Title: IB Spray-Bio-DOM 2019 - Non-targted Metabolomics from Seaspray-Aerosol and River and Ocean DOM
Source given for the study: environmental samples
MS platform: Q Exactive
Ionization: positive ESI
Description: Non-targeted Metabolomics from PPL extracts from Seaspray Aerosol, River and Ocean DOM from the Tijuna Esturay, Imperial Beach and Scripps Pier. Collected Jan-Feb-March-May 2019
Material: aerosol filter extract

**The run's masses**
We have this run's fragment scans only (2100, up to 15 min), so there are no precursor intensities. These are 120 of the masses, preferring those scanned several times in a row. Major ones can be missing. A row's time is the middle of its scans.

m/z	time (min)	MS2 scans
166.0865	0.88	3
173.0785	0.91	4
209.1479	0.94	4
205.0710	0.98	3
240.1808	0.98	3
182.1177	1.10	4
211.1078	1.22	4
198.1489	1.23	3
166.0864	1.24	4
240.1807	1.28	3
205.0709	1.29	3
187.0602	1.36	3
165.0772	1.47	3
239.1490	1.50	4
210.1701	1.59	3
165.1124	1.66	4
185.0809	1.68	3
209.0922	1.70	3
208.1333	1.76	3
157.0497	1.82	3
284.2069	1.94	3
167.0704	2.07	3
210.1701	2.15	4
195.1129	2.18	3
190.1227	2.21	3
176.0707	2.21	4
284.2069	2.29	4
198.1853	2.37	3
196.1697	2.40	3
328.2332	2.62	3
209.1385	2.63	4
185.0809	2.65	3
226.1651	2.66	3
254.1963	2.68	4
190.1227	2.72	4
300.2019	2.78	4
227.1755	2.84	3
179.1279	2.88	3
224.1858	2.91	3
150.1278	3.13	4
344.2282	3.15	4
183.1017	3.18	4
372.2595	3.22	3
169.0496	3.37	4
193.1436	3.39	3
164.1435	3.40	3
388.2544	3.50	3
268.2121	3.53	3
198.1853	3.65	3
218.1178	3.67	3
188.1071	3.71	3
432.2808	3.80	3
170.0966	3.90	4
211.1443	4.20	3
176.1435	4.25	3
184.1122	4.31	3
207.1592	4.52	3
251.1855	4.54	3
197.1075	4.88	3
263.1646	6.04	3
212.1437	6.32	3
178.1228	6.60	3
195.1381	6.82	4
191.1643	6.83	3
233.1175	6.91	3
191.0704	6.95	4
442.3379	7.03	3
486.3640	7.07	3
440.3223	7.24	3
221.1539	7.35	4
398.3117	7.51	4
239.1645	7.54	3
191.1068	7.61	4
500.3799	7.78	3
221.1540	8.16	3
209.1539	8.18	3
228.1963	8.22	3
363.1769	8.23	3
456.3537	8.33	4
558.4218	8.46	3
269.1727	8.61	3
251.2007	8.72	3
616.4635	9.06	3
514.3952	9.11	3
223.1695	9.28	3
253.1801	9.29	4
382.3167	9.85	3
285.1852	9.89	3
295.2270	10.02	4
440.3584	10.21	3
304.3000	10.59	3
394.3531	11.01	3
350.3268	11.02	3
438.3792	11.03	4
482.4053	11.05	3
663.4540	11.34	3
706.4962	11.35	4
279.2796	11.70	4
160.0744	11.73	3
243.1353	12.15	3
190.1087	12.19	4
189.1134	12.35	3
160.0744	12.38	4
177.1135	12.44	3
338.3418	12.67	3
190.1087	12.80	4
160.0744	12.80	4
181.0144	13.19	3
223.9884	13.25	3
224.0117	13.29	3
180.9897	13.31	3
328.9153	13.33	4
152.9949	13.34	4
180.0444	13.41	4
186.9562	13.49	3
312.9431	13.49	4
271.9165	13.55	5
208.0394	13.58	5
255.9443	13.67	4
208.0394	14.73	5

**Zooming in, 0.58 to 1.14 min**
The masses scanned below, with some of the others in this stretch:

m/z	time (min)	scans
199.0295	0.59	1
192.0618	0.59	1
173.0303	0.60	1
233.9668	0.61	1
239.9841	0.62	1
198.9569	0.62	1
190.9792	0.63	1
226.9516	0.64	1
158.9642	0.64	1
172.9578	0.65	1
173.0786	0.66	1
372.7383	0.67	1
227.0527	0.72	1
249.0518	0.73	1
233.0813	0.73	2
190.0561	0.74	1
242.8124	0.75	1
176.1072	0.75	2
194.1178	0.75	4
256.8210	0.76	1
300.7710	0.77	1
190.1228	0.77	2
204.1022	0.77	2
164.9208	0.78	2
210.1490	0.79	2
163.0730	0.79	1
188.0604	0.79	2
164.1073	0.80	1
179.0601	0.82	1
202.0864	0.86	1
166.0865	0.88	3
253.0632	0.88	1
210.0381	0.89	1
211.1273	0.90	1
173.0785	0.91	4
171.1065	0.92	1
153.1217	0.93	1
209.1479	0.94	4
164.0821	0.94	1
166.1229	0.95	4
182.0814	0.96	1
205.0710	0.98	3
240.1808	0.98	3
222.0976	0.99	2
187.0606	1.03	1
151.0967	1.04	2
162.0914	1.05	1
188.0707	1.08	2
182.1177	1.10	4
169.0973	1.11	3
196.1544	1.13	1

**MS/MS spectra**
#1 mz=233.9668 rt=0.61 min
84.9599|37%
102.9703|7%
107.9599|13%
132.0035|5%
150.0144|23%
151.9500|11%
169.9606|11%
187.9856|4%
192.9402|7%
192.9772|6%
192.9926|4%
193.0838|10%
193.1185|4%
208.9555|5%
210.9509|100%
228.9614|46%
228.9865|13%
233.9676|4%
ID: Likely inorganic or metal-containing ion.

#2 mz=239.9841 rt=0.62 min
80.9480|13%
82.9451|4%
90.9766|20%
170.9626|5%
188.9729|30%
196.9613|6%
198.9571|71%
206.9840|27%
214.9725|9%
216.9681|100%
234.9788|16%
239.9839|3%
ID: Likely inorganic or metal-containing ion.

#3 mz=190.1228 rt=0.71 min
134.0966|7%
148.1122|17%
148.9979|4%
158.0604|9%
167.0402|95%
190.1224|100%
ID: Ion formula probably C12H16NO+.

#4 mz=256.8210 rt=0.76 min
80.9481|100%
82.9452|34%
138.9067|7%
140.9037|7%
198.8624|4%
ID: Likely inorganic or metal-containing ion.

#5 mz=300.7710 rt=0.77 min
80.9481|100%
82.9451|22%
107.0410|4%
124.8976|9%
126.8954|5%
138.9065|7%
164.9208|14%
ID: Likely inorganic or metal-containing ion.

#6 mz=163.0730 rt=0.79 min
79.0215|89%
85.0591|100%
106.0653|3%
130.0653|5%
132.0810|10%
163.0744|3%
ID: Unassigned.

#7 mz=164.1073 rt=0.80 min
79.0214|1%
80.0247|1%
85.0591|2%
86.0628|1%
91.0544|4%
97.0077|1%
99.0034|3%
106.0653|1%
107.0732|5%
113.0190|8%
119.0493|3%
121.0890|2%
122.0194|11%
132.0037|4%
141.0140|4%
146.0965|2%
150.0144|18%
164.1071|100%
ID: Ion formula probably C10H14NO+.

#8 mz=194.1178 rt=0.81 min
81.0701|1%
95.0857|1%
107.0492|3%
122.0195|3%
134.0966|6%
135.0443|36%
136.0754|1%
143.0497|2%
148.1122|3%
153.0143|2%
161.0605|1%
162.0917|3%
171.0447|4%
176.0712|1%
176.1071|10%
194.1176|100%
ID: C11H16NO2+; most likely C11H15NO2 as [M+H]+. No structure assigned.
Peaks:
- 194.1176 precursor
- 176.1071 C11H14NO+ loss of H2O
- 162.0917 C10H12NO+ loss of CH4O
- 148.1122 C10H14N+ loss of CH2O2
- 135.0443 C8H7O2+ loss of C3H9N
- 134.0966 C9H12N+ loss of C2H4O2
- 107.0492 C7H7O+ loss of C4H9NO
- 95.0857 C7H11+ loss of C4H5NO2

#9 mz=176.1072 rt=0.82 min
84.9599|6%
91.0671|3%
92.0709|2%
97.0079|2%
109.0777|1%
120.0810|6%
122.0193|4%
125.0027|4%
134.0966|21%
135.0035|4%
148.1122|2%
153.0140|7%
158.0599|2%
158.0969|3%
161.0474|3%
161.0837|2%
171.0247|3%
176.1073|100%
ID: The ion is C11H14NO+.

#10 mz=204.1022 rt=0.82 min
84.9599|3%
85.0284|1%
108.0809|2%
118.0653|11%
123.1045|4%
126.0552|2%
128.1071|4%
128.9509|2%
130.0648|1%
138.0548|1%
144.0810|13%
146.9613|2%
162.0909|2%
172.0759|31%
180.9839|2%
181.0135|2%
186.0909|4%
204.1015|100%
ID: The ion is C12H14NO2+.
Peaks:
- 204.1015 precursor
- 186.0909 C12H12NO+ loss of H2O
- 172.0759 C11H10NO+ loss of CH4O
- 162.0909 C10H12NO+ loss of C2H2O
- 144.0810 C10H10N+ loss of C2H4O2
- 138.0548 C7H8NO2+ loss of C5H6
- 130.0648 C9H8N+ loss of C3H6O2
- 126.0552 C6H8NO2+ loss of C6H6
- 118.0653 C8H8N+ loss of C4H6O2
- 108.0809 C7H10N+ loss of C5H4O2
- 85.0284 C4H5O2+

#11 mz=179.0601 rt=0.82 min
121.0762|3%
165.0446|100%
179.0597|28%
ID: Probably not a sample metabolite as such: calcium adduct ion, CaC6H11N4+.

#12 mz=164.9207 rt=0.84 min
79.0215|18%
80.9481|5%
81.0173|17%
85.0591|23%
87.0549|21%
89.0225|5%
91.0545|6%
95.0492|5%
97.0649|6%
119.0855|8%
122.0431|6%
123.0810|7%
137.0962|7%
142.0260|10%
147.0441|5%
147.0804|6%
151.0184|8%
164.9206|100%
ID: Not annotated.

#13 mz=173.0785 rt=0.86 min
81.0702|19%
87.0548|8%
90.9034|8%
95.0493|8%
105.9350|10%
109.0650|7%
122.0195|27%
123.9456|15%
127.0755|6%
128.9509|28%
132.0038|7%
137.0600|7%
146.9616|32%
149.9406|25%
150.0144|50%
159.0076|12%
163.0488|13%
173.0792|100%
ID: Ion formula probably C6H14NaO4+. This scan alone may not settle the call. Some main peaks are unassigned, so the spectrum may be mixed.

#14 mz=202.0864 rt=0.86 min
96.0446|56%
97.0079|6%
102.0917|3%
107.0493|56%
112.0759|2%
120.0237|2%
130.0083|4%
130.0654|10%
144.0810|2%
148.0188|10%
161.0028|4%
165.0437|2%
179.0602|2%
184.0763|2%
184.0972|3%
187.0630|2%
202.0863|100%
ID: The ion is C12H12NO2+.
Peaks:
- 202.0863 precursor
- 130.0654 C9H8N+ loss of C3H4O2
- 107.0493 C7H7O+ loss of C5H5NO
- 96.0446 C5H6NO+

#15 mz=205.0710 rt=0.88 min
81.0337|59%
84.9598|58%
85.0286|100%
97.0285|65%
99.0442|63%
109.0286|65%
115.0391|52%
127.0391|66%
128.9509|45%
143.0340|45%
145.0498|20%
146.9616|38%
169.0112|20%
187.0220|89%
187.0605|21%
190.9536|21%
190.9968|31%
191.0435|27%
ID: The ion is C8H13O6+.
Peaks:
- 187.0605 C8H11O5+ loss of H2O
- 145.0498 C6H9O4+ loss of C2H4O2
- 143.0340 C6H7O4+ loss of C2H6O2
- 127.0391 C6H7O3+ loss of C2H6O3
- 115.0391 C5H7O3+ loss of C3H6O3
- 109.0286 C6H5O2+
- 99.0442 C5H7O2+
- 97.0285 C5H5O2+
- 85.0286 C4H5O2+
- 81.0337 C5H5O+

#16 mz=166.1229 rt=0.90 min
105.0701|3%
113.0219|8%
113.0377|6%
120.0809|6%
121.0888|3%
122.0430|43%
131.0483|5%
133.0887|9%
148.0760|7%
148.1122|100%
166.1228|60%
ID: The ion is C10H16NO+.
Peaks:
- 166.1228 precursor
- 148.1122 C10H14N+ loss of H2O
- 120.0809 C8H10N+ loss of C2H6O

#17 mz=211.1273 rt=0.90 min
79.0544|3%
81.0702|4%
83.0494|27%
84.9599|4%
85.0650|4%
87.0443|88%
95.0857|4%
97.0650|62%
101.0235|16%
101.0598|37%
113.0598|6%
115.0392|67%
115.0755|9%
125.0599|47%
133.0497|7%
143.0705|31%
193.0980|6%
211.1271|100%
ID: No confident match or formula.

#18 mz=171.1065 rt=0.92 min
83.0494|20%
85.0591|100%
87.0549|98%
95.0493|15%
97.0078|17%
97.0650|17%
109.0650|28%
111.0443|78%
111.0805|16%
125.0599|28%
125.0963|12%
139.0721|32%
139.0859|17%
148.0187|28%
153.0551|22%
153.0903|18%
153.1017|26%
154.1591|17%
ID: No annotation.

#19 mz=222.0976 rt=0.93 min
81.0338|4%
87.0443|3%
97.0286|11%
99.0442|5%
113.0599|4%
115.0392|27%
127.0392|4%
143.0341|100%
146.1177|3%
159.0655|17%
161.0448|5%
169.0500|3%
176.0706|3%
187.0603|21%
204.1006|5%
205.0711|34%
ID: C8H16NO6+; most likely C8H12O6 as [M+NH4]+. No structure assigned.
Peaks:
- 205.0711 C8H13O6+ loss of NH3
- 187.0603 C8H11O5+ loss of H2O + NH3
- 161.0448 C6H9O5+ loss of C2H7NO
- 159.0655 C7H11O4+ loss of CH5NO2
- 143.0341 C6H7O4+
- 115.0392 C5H7O3+
- 113.0599 C6H9O2+
- 99.0442 C5H7O2+
- 97.0286 C5H5O2+

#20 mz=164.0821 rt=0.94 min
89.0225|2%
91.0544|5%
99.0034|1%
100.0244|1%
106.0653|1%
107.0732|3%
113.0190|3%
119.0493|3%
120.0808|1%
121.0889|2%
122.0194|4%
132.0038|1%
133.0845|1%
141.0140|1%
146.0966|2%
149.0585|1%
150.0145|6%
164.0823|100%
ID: Ion formula probably C8H10N3O+. Another ion of the same compound would help confirm this.

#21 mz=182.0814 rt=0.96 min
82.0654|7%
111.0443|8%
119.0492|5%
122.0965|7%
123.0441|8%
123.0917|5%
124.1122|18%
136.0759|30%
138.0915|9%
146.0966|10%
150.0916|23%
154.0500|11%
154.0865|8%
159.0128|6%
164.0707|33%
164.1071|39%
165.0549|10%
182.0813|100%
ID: C9H12NO3+; most likely C9H11NO3 as [M+H]+. No structure assigned.
Peaks:
- 182.0813 precursor
- 165.0549 C9H9O3+ loss of NH3
- 164.0707 C9H10NO2+ loss of H2O
- 154.0865 C8H12NO2+ loss of CO
- 154.0500 C7H8NO3+ loss of C2H4
- 138.0915 C8H12NO+ loss of CO2
- 136.0759 C8H10NO+ loss of CH2O2
- 123.0441 C7H7O2+ loss of C2H5NO
- 119.0492 C8H7O+ loss of CH5NO2
- 111.0443 C6H7O2+ loss of C3H5NO
- 82.0654 C5H8N+
Possible structures for C9H11NO3 [M+H]+ (probability):
- 10% Tyrosine, NC(Cc1ccc(O)cc1)C(=O)O
- 4% Adrenalone, CNCC(=O)c1ccc(O)c(O)c1
- 86% other

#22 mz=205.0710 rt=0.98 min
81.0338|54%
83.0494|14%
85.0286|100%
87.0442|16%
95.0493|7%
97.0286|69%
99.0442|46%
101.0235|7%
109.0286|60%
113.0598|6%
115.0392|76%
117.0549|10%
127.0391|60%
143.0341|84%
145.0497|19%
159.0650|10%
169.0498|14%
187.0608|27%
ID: Elutes with scan 19, and together they fit one molecule, C8H12O6, as [M+NH4]+ there and [M+H]+ here. So this ion is probably C8H13O6+.
Peaks:
- 187.0608 C8H11O5+ loss of H2O
- 169.0498 C8H9O4+ loss of 2 H2O
- 159.0650 C7H11O4+ loss of CH2O2
- 145.0497 C6H9O4+ loss of C2H4O2
- 143.0341 C6H7O4+ loss of C2H6O2
- 127.0391 C6H7O3+ loss of C2H6O3
- 117.0549 C5H9O3+ loss of C3H4O3
- 115.0392 C5H7O3+ loss of C3H6O3
- 113.0598 C6H9O2+ loss of C2H4O4
- 109.0286 C6H5O2+
- 101.0235 C4H5O3+
- 99.0442 C5H7O2+
- 97.0286 C5H5O2+
- 95.0493 C6H7O+
- 87.0442 C4H7O2+
- 85.0286 C4H5O2+
- 83.0494 C5H7O+
- 81.0338 C5H5O+

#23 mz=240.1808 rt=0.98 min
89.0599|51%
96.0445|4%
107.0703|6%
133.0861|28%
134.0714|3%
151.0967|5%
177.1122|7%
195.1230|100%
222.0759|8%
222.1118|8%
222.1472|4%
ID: C10H26NO5+; most likely C10H22O5 as [M+NH4]+. No structure assigned.
Peaks:
- 195.1230 C8H19O5+ loss of C2H7N
- 177.1122 C8H17O4+
- 151.0967 C6H15O4+ loss of C4H11NO
- 107.0703 C4H11O3+
- 89.0599 C4H9O2+
Possible structures for C10H22O5 [M+NH4]+ (probability):
- 43% 3,6,9,12-Tetraoxatetradecan-1-ol, CCOCCOCCOCCOCCO
- 57% other

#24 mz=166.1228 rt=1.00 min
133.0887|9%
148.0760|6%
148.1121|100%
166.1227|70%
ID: The ion is C10H16NO+.
Peaks:
- 166.1227 precursor
- 148.1121 C10H14N+ loss of H2O

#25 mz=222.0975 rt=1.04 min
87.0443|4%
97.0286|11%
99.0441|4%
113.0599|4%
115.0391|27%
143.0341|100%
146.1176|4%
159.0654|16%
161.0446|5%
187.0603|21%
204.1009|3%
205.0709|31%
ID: C8H16NO6+; most likely C8H12O6 as [M+NH4]+. No structure assigned.
Peaks:
- 205.0709 C8H13O6+ loss of NH3
- 187.0603 C8H11O5+ loss of H2O + NH3
- 161.0446 C6H9O5+ loss of C2H7NO
- 159.0654 C7H11O4+ loss of CH5NO2
- 143.0341 C6H7O4+
- 115.0391 C5H7O3+
- 97.0286 C5H5O2+
- 87.0443 C4H7O2+

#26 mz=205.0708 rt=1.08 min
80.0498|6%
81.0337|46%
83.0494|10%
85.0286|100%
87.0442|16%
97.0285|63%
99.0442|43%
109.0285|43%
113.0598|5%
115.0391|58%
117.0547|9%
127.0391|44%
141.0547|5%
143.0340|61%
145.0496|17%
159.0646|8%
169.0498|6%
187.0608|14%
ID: Comes out with scan 19, and the two masses fit one molecule, C8H12O6, as [M+NH4]+ there and [M+H]+ here. The ion is then C8H13O6+.
Peaks:
- 187.0608 C8H11O5+ loss of H2O
- 169.0498 C8H9O4+ loss of 2 H2O
- 159.0646 C7H11O4+ loss of CH2O2
- 145.0496 C6H9O4+ loss of C2H4O2
- 143.0340 C6H7O4+ loss of C2H6O2
- 141.0547 C7H9O3+ loss of CH2O2 + H2O
- 127.0391 C6H7O3+ loss of C2H6O3
- 117.0547 C5H9O3+ loss of C3H4O3
- 115.0391 C5H7O3+ loss of C3H6O3
- 113.0598 C6H9O2+ loss of C2H4O4
- 109.0285 C6H5O2+
- 99.0442 C5H7O2+
- 97.0285 C5H5O2+
- 87.0442 C4H7O2+
- 85.0286 C4H5O2+
- 83.0494 C5H7O+
- 81.0337 C5H5O+

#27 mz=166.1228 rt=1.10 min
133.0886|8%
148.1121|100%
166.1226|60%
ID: The ion is C10H16NO+.
Peaks:
- 166.1226 precursor
- 148.1121 C10H14N+ loss of H2O

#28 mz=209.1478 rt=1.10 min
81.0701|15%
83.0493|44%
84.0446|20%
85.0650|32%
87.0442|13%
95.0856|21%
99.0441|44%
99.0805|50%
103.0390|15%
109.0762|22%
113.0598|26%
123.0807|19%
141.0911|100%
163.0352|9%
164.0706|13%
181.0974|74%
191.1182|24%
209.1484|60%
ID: Unassigned.

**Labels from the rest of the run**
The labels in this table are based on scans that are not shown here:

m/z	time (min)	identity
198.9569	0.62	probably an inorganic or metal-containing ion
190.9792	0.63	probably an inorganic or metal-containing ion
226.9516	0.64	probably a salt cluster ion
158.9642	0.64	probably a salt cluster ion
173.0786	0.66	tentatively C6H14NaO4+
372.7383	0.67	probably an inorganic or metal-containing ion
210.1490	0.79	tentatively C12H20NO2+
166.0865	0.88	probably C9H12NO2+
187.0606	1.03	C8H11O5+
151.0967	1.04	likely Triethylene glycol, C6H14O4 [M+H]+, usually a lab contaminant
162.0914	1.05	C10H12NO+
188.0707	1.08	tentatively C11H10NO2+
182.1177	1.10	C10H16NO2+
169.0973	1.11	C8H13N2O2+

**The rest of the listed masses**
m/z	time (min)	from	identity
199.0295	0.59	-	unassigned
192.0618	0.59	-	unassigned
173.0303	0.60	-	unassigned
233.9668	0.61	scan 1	probably an inorganic or metal-containing ion
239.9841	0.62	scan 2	probably an inorganic or metal-containing ion
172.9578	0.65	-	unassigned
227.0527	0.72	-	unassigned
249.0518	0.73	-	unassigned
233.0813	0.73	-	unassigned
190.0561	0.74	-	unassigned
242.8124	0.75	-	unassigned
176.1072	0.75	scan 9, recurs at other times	probably C11H14NO+ (perhaps background, or a peak's tail)
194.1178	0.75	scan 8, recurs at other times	probably C11H15NO2 [M+H]+ (perhaps background, or a peak's tail)
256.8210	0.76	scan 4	probably an inorganic or metal-containing ion
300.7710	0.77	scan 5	probably an inorganic or metal-containing ion
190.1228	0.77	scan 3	tentatively C12H16NO+
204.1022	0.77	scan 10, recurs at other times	C12H14NO2+ (perhaps background, or a peak's tail)
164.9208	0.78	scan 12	unassigned
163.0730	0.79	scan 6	unassigned
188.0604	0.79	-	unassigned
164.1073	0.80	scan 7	tentatively C10H14NO+
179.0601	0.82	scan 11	probably a calcium adduct ion
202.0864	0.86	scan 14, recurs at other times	C12H12NO2+ (perhaps background, or a peak's tail)
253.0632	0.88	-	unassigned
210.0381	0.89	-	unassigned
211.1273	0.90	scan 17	unassigned
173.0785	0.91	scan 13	tentatively C6H14NaO4+ (the spectrum may be mixed)
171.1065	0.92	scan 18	unassigned
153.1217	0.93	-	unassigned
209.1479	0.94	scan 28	unassigned
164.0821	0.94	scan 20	tentatively C8H10N3O+
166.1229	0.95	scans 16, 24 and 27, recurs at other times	C10H16NO+ (perhaps background, or a peak's tail)
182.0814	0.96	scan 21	probably C9H11NO3 [M+H]+
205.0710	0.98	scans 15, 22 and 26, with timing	probably [M+H]+ of the molecule that gives 222.0976 (C8H12O6)
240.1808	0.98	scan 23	probably C10H22O5 [M+NH4]+
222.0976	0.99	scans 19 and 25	probably C8H12O6 [M+NH4]+
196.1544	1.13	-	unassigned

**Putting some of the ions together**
- At 0.99 min, 2 masses probably come from one molecule, C8H12O6: 222.0976 [M+NH4]+ and 205.0710 [M+H]+.